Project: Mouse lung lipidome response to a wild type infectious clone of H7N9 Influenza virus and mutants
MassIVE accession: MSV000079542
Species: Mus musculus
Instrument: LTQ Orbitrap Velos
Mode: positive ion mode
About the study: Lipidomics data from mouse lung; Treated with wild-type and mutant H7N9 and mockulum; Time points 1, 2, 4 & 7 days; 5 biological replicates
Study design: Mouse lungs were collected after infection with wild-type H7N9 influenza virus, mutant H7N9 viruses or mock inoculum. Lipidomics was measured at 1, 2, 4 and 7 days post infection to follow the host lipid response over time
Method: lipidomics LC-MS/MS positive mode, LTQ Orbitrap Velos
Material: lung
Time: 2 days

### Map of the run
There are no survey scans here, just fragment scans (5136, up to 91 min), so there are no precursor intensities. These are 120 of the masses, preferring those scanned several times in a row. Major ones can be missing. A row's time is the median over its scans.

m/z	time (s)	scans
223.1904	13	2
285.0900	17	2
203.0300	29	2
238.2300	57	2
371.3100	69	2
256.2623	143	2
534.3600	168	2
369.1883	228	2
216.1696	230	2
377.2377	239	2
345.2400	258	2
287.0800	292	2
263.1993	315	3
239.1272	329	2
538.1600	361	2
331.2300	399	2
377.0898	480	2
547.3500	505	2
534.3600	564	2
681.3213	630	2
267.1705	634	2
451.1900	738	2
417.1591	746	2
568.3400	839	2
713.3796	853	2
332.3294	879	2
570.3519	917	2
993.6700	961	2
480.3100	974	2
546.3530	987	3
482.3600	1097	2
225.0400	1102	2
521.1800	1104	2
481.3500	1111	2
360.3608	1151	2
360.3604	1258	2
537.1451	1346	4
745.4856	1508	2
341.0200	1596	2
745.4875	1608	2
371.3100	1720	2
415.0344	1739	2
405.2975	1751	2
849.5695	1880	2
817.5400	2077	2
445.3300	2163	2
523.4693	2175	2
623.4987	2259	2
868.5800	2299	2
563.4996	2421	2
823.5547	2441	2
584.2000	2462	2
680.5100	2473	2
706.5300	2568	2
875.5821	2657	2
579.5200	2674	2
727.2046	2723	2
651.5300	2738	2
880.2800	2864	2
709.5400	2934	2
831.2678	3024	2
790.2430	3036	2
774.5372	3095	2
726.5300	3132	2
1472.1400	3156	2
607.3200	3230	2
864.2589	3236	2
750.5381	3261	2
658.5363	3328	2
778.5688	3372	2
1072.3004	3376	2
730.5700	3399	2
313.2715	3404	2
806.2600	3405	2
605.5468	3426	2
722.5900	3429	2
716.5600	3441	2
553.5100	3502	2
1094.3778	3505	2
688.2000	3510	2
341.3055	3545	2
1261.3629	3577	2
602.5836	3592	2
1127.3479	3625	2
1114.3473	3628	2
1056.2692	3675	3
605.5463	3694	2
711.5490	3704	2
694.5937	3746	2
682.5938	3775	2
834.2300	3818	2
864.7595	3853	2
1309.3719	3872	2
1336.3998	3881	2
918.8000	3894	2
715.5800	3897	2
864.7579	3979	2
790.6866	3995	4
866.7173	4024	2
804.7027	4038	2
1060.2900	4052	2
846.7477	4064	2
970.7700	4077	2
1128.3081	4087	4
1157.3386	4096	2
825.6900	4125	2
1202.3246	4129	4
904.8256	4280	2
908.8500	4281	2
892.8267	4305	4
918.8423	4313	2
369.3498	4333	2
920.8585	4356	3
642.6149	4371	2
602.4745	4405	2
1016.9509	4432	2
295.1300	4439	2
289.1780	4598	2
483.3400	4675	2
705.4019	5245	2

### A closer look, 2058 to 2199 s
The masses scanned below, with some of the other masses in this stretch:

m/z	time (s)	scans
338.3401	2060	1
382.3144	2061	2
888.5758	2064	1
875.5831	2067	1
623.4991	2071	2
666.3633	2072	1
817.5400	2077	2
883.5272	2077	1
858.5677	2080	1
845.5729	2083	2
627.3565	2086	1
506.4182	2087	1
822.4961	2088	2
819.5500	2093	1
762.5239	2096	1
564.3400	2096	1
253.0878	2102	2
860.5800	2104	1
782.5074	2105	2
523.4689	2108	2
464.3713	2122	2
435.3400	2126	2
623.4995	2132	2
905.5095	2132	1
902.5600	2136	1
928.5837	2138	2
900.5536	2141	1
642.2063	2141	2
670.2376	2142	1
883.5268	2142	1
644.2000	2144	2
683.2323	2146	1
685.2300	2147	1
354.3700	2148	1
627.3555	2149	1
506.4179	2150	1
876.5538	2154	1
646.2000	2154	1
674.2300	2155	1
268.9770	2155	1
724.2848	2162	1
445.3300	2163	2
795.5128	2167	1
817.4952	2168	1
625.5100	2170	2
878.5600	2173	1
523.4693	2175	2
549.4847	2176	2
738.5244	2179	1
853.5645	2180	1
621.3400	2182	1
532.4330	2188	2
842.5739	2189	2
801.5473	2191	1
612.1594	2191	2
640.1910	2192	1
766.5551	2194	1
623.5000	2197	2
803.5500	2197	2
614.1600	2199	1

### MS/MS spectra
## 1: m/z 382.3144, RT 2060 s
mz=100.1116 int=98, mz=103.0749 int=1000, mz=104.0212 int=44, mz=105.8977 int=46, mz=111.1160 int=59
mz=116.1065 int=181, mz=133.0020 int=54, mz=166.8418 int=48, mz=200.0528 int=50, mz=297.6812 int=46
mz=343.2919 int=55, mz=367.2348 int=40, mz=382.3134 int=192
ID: By mass alone: 116.1065 C6H14NO+, 111.1160 C8H15+, 103.0749 C5H11O2+, 100.1116 C6H14N+. No confident formula. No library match.

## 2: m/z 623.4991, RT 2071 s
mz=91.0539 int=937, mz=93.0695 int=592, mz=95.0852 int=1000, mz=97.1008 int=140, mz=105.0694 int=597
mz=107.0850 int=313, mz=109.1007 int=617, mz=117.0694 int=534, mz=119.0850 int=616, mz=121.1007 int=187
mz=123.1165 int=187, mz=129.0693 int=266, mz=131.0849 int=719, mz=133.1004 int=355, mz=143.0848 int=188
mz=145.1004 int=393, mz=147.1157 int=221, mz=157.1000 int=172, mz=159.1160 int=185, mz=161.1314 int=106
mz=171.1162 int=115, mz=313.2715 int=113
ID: Ion C41H67O4+, likely [M+H-H2O]+ of C41H68O5; structure open. Class: Glycerolipids.
Annotated peaks:
- m/z 313.2715 C19H37O3+
- m/z 171.1162 C13H15+
- m/z 161.1314 C12H17+
- m/z 159.1160 C12H15+
- m/z 157.1000 C12H13+
- m/z 147.1157 C11H15+
- m/z 145.1004 C11H13+
- m/z 143.0848 C11H11+
- m/z 133.1004 C10H13+
- m/z 131.0849 C10H11+
- m/z 129.0693 C10H9+
- m/z 123.1165 C9H15+
- m/z 121.1007 C9H13+
- m/z 119.0850 C9H11+
- m/z 117.0694 C9H9+
- m/z 109.1007 C8H13+
- m/z 107.0850 C8H11+
- m/z 105.0694 C8H9+
- m/z 97.1008 C7H13+
- m/z 95.0852 C7H11+
- m/z 93.0695 C7H9+
- m/z 91.0539 C7H7+

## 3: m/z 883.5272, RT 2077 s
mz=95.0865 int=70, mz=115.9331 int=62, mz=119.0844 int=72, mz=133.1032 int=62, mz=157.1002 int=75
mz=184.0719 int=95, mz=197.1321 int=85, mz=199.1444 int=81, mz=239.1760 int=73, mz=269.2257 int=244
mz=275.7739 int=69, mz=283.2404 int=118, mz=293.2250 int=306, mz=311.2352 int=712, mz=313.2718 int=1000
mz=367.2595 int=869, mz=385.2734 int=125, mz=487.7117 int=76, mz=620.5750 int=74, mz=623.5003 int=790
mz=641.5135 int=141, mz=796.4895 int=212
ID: [M+H]+ of PI 38:6, C47H79O13P.
Annotated peaks:
- m/z 641.5135 C41H69O5+
- m/z 385.2734 C25H37O3+
- m/z 367.2595 C18H40O5P+
- m/z 313.2718 C19H37O3+
- m/z 311.2352 C22H31O+
- m/z 293.2250 C22H29+
- m/z 283.2404 C21H31+
- m/z 269.2257 C20H29+
- m/z 239.1760 C11H28O3P+
- m/z 197.1321 C15H17+
- m/z 157.1002 C12H13+
- m/z 119.0844 C9H11+

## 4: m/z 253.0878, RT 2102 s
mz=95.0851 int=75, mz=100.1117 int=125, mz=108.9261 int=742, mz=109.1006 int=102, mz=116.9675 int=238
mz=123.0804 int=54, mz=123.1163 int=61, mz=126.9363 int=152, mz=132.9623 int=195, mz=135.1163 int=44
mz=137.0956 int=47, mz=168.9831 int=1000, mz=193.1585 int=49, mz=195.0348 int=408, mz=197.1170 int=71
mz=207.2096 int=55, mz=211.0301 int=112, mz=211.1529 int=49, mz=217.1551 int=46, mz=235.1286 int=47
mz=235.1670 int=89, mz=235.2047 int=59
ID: By mass alone: 123.1163 C9H15+, 123.0804 C8H11O+, 109.1006 C8H13+, 95.0851 C7H11+. No confident formula. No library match.

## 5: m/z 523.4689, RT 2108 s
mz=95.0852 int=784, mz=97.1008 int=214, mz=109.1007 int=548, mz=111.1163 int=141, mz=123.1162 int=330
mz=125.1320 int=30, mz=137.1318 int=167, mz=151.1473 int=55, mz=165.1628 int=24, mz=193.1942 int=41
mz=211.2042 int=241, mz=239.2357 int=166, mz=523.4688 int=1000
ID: Composition C33H63O4+; not identified further. Class: Glycerolipids.
Annotated peaks:
- m/z 523.4688 C33H63O4+ (precursor)
- m/z 239.2357 C16H31O+
- m/z 211.2042 C14H27O+
- m/z 193.1942 C14H25+
- m/z 151.1473 C11H19+
- m/z 137.1318 C10H17+
- m/z 123.1162 C9H15+
- m/z 111.1163 C8H15+
- m/z 109.1007 C8H13+
- m/z 97.1008 C7H13+
- m/z 95.0852 C7H11+

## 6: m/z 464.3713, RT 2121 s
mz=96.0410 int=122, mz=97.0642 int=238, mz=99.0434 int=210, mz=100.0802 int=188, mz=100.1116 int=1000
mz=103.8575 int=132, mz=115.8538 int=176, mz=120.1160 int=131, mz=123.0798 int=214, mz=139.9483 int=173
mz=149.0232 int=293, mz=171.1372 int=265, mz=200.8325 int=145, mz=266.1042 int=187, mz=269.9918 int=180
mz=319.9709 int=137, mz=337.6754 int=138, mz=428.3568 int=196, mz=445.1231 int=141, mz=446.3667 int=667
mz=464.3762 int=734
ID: By mass alone: 171.1372 C10H19O2+, 123.0798 C8H11O+, 100.1116 C6H14N+, 99.0434 C5H7O2+, 97.0642 C6H9O+. No confident formula. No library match.

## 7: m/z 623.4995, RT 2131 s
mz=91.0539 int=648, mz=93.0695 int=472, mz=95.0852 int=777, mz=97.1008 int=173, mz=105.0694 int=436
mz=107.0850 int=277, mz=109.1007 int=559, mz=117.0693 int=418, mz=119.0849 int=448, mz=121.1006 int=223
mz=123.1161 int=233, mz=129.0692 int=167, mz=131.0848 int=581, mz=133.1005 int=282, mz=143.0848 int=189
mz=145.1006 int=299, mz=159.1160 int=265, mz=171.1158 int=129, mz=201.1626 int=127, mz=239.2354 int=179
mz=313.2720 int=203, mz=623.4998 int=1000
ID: Ion C41H67O4+, likely [M+H-H2O]+ of C41H68O5; structure open. Class: Glycerolipids.
Annotated peaks:
- m/z 623.4998 C41H67O4+ (precursor)
- m/z 313.2720 C19H37O3+
- m/z 239.2354 C16H31O+
- m/z 201.1626 C15H21+
- m/z 171.1158 C13H15+
- m/z 159.1160 C12H15+
- m/z 145.1006 C11H13+
- m/z 143.0848 C11H11+
- m/z 133.1005 C10H13+
- m/z 131.0848 C10H11+
- m/z 129.0692 C10H9+
- m/z 123.1161 C9H15+
- m/z 121.1006 C9H13+
- m/z 119.0849 C9H11+
- m/z 117.0693 C9H9+
- m/z 109.1007 C8H13+
- m/z 107.0850 C8H11+
- m/z 105.0694 C8H9+
- m/z 97.1008 C7H13+
- m/z 95.0852 C7H11+
- m/z 93.0695 C7H9+
- m/z 91.0539 C7H7+

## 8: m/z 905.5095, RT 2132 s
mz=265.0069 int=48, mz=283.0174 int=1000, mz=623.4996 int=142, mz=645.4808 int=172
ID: [M+Na]+ of PI 38:6, C47H79O13P.
Annotated peaks:
- m/z 283.0174 C6H13NaO9P+
- m/z 265.0069 C6H11NaO8P+

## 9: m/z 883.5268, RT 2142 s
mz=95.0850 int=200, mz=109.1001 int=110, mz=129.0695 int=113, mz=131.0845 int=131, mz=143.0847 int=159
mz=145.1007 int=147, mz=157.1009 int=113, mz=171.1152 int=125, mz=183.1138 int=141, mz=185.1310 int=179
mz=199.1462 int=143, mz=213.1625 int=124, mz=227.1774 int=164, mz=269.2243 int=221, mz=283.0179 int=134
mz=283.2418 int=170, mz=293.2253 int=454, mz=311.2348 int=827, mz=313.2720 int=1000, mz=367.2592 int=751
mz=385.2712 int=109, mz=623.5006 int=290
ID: [M+H]+ of PI 38:6, C47H79O13P.
Annotated peaks:
- m/z 367.2592 C18H40O5P+
- m/z 313.2720 C19H37O3+
- m/z 311.2348 C22H31O+
- m/z 293.2253 C22H29+
- m/z 283.2418 C21H31+
- m/z 269.2243 C20H29+
- m/z 227.1774 C17H23+
- m/z 213.1625 C16H21+
- m/z 199.1462 C15H19+
- m/z 185.1310 C14H17+
- m/z 183.1138 C7H20O3P+
- m/z 171.1152 C13H15+
- m/z 157.1009 C12H13+
- m/z 145.1007 C11H13+
- m/z 143.0847 C11H11+
- m/z 131.0845 C10H11+
- m/z 129.0695 C10H9+
- m/z 109.1001 C8H13+
- m/z 95.0850 C7H11+

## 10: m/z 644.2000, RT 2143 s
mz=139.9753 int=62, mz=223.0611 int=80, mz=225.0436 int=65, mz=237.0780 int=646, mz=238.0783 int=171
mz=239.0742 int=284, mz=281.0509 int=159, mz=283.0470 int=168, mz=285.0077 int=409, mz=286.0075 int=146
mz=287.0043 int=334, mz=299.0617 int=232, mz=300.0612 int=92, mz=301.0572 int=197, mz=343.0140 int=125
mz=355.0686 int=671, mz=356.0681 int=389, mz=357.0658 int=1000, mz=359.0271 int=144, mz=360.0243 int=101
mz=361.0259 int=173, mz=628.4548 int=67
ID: No confident formula. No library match.

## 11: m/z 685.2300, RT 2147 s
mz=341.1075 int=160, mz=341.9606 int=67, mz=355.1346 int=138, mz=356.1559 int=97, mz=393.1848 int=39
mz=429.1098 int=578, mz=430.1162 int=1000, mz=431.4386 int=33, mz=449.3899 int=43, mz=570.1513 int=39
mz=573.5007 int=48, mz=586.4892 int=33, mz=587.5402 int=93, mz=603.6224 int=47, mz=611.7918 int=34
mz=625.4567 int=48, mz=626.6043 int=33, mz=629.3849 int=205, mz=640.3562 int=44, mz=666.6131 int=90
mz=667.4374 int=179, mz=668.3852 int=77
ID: Likely siloxane background ion. A better scan would help confirm this.

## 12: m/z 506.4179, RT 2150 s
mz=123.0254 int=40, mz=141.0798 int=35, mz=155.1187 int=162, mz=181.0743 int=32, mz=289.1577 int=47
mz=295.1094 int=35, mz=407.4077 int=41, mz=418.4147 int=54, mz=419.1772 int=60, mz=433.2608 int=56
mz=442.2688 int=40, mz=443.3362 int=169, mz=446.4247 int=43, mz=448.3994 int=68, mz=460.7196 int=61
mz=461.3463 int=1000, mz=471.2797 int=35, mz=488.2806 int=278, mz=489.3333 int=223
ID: Tentative formulas, best first: C31H56NO4+ 0.13. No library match.

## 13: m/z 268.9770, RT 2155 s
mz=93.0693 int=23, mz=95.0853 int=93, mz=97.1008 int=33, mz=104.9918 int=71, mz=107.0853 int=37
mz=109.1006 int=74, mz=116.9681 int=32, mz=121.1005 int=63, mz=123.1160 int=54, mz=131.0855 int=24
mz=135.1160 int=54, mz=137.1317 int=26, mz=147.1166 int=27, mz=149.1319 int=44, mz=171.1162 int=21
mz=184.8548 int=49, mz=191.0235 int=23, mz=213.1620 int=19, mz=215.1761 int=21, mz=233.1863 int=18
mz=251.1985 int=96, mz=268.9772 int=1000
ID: No confident formula. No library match.

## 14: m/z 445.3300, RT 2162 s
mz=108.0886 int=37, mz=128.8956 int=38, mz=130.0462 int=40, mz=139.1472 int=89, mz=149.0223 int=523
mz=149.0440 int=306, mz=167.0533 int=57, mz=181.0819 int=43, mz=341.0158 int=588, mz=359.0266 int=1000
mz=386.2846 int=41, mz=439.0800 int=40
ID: Likely siloxane background ion.

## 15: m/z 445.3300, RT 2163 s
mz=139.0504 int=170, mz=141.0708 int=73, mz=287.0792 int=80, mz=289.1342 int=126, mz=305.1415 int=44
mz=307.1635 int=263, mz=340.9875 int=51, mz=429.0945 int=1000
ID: Likely siloxane background ion. A better scan would help confirm this.

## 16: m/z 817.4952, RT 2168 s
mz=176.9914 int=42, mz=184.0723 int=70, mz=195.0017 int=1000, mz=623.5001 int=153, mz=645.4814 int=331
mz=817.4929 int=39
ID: Best ion formula, uncertain: C44H75NaO10P+.
Annotated peaks:
- m/z 817.4929 C44H75NaO10P+ (precursor)
- m/z 195.0017 C3H9NaO6P+
- m/z 176.9914 C3H7NaO5P+

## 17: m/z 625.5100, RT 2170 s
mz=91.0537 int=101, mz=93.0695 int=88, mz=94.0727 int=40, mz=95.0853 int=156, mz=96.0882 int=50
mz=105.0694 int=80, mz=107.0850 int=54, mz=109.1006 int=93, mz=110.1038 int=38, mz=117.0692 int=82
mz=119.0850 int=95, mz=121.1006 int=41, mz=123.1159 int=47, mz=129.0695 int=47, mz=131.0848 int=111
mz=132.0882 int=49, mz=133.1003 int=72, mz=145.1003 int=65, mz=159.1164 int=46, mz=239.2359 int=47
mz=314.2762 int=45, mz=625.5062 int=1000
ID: By mass alone: 159.1164 C12H15+, 145.1003 C11H13+, 133.1003 C10H13+, 131.0848 C10H11+, 129.0695 C10H9+, 123.1159 C9H15+, 121.1006 C9H13+, 119.0850 C9H11+, 117.0692 C9H9+, 109.1006 C8H13+, 107.0850 C8H11+, 105.0694 C8H9+, 95.0853 C7H11+, 93.0695 C7H9+, 91.0537 C7H7+. Possible markers: 91.0537 (benzyl or tropylium). Tentative formulas, best first: C36H69N2O6+ 0.24. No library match.

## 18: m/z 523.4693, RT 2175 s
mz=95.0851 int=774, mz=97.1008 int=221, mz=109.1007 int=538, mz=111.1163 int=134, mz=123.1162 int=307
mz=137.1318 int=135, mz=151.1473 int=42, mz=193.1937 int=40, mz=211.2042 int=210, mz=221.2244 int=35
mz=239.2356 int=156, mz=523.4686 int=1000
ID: Best ion formula, uncertain: C33H63O4+.
Annotated peaks:
- m/z 523.4686 C33H63O4+ (precursor)
- m/z 239.2356 C16H31O+
- m/z 221.2244 C16H29+
- m/z 211.2042 C14H27O+
- m/z 193.1937 C14H25+
- m/z 151.1473 C11H19+
- m/z 137.1318 C10H17+
- m/z 123.1162 C9H15+
- m/z 111.1163 C8H15+
- m/z 109.1007 C8H13+
- m/z 97.1008 C7H13+
- m/z 95.0851 C7H11+

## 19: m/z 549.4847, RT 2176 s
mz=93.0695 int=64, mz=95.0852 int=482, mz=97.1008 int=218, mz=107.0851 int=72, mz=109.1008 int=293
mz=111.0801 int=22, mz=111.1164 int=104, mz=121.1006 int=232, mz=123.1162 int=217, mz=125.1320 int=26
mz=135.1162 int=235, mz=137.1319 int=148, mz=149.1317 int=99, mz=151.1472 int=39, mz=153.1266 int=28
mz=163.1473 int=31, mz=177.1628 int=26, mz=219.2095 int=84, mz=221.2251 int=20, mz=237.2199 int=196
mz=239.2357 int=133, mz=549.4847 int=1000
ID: Composition C35H65O4+; not identified further. Class: Glycerolipids.
Annotated peaks:
- m/z 549.4847 C35H65O4+ (precursor)
- m/z 239.2357 C16H31O+
- m/z 237.2199 C16H29O+
- m/z 221.2251 C16H29+
- m/z 219.2095 C16H27+
- m/z 177.1628 C13H21+
- m/z 163.1473 C12H19+
- m/z 153.1266 C10H17O+
- m/z 151.1472 C11H19+
- m/z 149.1317 C11H17+
- m/z 137.1319 C10H17+
- m/z 135.1162 C10H15+
- m/z 125.1320 C9H17+
- m/z 123.1162 C9H15+
- m/z 121.1006 C9H13+
- m/z 111.1164 C8H15+
- m/z 111.0801 C7H11O+
- m/z 109.1008 C8H13+
- m/z 107.0851 C8H11+
- m/z 97.1008 C7H13+
- m/z 95.0852 C7H11+
- m/z 93.0695 C7H9+

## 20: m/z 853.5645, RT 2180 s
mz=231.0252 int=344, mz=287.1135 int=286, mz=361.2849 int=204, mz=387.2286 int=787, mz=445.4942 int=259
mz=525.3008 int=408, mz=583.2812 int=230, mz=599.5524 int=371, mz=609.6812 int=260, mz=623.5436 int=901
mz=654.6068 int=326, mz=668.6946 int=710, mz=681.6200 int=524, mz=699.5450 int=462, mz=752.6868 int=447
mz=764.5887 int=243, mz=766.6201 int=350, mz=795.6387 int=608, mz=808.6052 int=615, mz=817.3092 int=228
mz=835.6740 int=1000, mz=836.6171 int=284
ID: Best ion formula, uncertain: C46H82N2O10P+. Another ion of the same compound would help confirm this.

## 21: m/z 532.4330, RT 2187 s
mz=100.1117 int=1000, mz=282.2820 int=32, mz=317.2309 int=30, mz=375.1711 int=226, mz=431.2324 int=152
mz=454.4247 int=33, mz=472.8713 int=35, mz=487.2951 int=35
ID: By mass alone: 100.1117 C6H14N+. Tentative formulas, best first: C33H58NO4+ 0.37. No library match.

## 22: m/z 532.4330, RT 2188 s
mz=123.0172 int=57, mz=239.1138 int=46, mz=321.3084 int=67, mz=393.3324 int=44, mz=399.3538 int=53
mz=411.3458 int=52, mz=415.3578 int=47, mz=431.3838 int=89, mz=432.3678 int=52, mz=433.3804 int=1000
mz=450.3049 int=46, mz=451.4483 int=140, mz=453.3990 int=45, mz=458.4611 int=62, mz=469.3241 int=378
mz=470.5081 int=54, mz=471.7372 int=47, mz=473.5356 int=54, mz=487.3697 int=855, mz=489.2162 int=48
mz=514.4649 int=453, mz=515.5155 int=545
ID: Best ion formula, uncertain: C33H58NO4+.

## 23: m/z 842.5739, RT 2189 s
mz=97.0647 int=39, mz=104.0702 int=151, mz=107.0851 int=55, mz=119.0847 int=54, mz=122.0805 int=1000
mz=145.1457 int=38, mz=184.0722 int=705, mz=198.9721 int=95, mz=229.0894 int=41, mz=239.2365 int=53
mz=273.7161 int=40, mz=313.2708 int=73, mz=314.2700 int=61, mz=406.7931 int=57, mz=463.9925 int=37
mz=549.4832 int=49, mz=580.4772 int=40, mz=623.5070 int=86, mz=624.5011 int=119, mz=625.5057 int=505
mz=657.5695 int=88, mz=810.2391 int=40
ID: By mass alone: 122.0805 C4H12NO3+, 119.0847 C9H11+, 107.0851 C8H11+, 104.0702 C4H10NO2+. No confident formula. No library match.

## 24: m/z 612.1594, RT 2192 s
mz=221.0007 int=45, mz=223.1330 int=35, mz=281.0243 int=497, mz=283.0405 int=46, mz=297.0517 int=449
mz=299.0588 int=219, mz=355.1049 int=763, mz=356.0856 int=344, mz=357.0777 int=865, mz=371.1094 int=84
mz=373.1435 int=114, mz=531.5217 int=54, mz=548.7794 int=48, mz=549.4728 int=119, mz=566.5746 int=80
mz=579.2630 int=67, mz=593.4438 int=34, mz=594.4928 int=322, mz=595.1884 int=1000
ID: Likely siloxane background ion. A better scan would help confirm this.

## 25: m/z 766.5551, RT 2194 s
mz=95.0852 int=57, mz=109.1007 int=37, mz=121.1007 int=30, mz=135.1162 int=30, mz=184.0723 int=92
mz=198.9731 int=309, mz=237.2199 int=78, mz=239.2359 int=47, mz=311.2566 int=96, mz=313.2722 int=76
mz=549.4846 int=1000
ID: Best ion formula, uncertain: C40H81NO10P+.
Annotated peaks:
- m/z 549.4846 C35H65O4+
- m/z 313.2722 C19H37O3+
- m/z 311.2566 C19H35O3+
- m/z 239.2359 C16H31O+
- m/z 237.2199 C16H29O+
- m/z 184.0723 C5H15NO4P+
- m/z 95.0852 C7H11+

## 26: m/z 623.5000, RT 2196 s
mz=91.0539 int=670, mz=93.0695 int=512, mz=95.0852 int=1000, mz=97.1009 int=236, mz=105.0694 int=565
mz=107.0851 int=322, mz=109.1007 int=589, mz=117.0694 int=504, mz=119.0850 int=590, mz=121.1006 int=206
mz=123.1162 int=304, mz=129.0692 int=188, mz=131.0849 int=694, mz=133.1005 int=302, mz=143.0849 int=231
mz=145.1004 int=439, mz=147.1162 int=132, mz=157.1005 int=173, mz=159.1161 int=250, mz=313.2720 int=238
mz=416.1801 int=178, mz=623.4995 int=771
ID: Ion C41H67O4+, likely [M+H-H2O]+ of C41H68O5; structure open. Class: Glycerolipids.
Annotated peaks:
- m/z 623.4995 C41H67O4+ (precursor)
- m/z 313.2720 C19H37O3+
- m/z 159.1161 C12H15+
- m/z 157.1005 C12H13+
- m/z 147.1162 C11H15+
- m/z 145.1004 C11H13+
- m/z 143.0849 C11H11+
- m/z 133.1005 C10H13+
- m/z 131.0849 C10H11+
- m/z 129.0692 C10H9+
- m/z 123.1162 C9H15+
- m/z 121.1006 C9H13+
- m/z 119.0850 C9H11+
- m/z 117.0694 C9H9+
- m/z 109.1007 C8H13+
- m/z 107.0851 C8H11+
- m/z 105.0694 C8H9+
- m/z 97.1009 C7H13+
- m/z 95.0852 C7H11+
- m/z 93.0695 C7H9+
- m/z 91.0539 C7H7+

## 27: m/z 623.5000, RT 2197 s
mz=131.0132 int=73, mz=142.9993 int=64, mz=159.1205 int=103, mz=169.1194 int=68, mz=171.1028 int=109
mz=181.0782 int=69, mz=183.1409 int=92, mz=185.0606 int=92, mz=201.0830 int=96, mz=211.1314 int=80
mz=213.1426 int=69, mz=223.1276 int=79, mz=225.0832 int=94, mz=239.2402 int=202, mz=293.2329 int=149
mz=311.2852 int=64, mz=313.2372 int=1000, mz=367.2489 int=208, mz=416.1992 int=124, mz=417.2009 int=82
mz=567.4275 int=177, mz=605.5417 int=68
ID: Composition C41H67O4+; not identified further. A better scan would help confirm this.

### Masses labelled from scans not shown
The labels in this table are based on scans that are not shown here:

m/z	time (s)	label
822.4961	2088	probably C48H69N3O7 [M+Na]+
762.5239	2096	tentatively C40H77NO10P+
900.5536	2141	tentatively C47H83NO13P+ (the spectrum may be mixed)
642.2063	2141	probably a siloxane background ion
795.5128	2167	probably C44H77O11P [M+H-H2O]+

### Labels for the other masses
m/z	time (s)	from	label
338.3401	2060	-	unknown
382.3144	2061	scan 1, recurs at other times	unknown (perhaps background, or a peak's tail)
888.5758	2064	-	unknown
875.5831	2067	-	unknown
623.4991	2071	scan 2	probably C41H68O5 [M+H-H2O]+
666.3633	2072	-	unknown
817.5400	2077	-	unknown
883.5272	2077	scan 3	PI 38:6, C47H79O13P [M+H]+
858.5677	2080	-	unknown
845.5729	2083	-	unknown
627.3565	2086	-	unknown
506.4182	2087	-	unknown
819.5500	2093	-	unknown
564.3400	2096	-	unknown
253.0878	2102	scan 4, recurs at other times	unknown (perhaps background, or a peak's tail)
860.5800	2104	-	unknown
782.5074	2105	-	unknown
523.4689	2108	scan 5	C33H63O4+
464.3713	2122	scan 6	unknown
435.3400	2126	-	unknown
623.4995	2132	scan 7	probably C41H68O5 [M+H-H2O]+
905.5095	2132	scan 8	PI 38:6, C47H79O13P [M+Na]+
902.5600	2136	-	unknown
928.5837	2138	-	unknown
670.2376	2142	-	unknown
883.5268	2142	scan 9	PI 38:6, C47H79O13P [M+H]+
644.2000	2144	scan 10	unknown
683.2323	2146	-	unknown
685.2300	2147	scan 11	probably a siloxane background ion
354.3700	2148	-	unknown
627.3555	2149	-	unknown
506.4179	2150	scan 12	unknown
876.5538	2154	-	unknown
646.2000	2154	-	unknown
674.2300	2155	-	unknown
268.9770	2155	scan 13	unknown
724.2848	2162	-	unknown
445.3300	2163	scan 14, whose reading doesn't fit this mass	unknown
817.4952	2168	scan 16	tentatively C44H75NaO10P+
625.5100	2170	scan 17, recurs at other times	unknown (perhaps background, or a peak's tail)
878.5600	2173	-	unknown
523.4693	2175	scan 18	tentatively C33H63O4+
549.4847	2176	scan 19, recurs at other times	C35H65O4+ (perhaps background, or a peak's tail)
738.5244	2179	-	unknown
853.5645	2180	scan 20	tentatively C46H82N2O10P+
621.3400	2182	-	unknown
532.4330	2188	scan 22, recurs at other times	tentatively C33H58NO4+ (perhaps background, or a peak's tail)
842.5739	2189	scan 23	unknown
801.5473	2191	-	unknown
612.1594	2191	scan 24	probably a siloxane background ion
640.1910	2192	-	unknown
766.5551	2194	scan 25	tentatively C40H81NO10P+
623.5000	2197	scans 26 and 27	probably C41H68O5 [M+H-H2O]+
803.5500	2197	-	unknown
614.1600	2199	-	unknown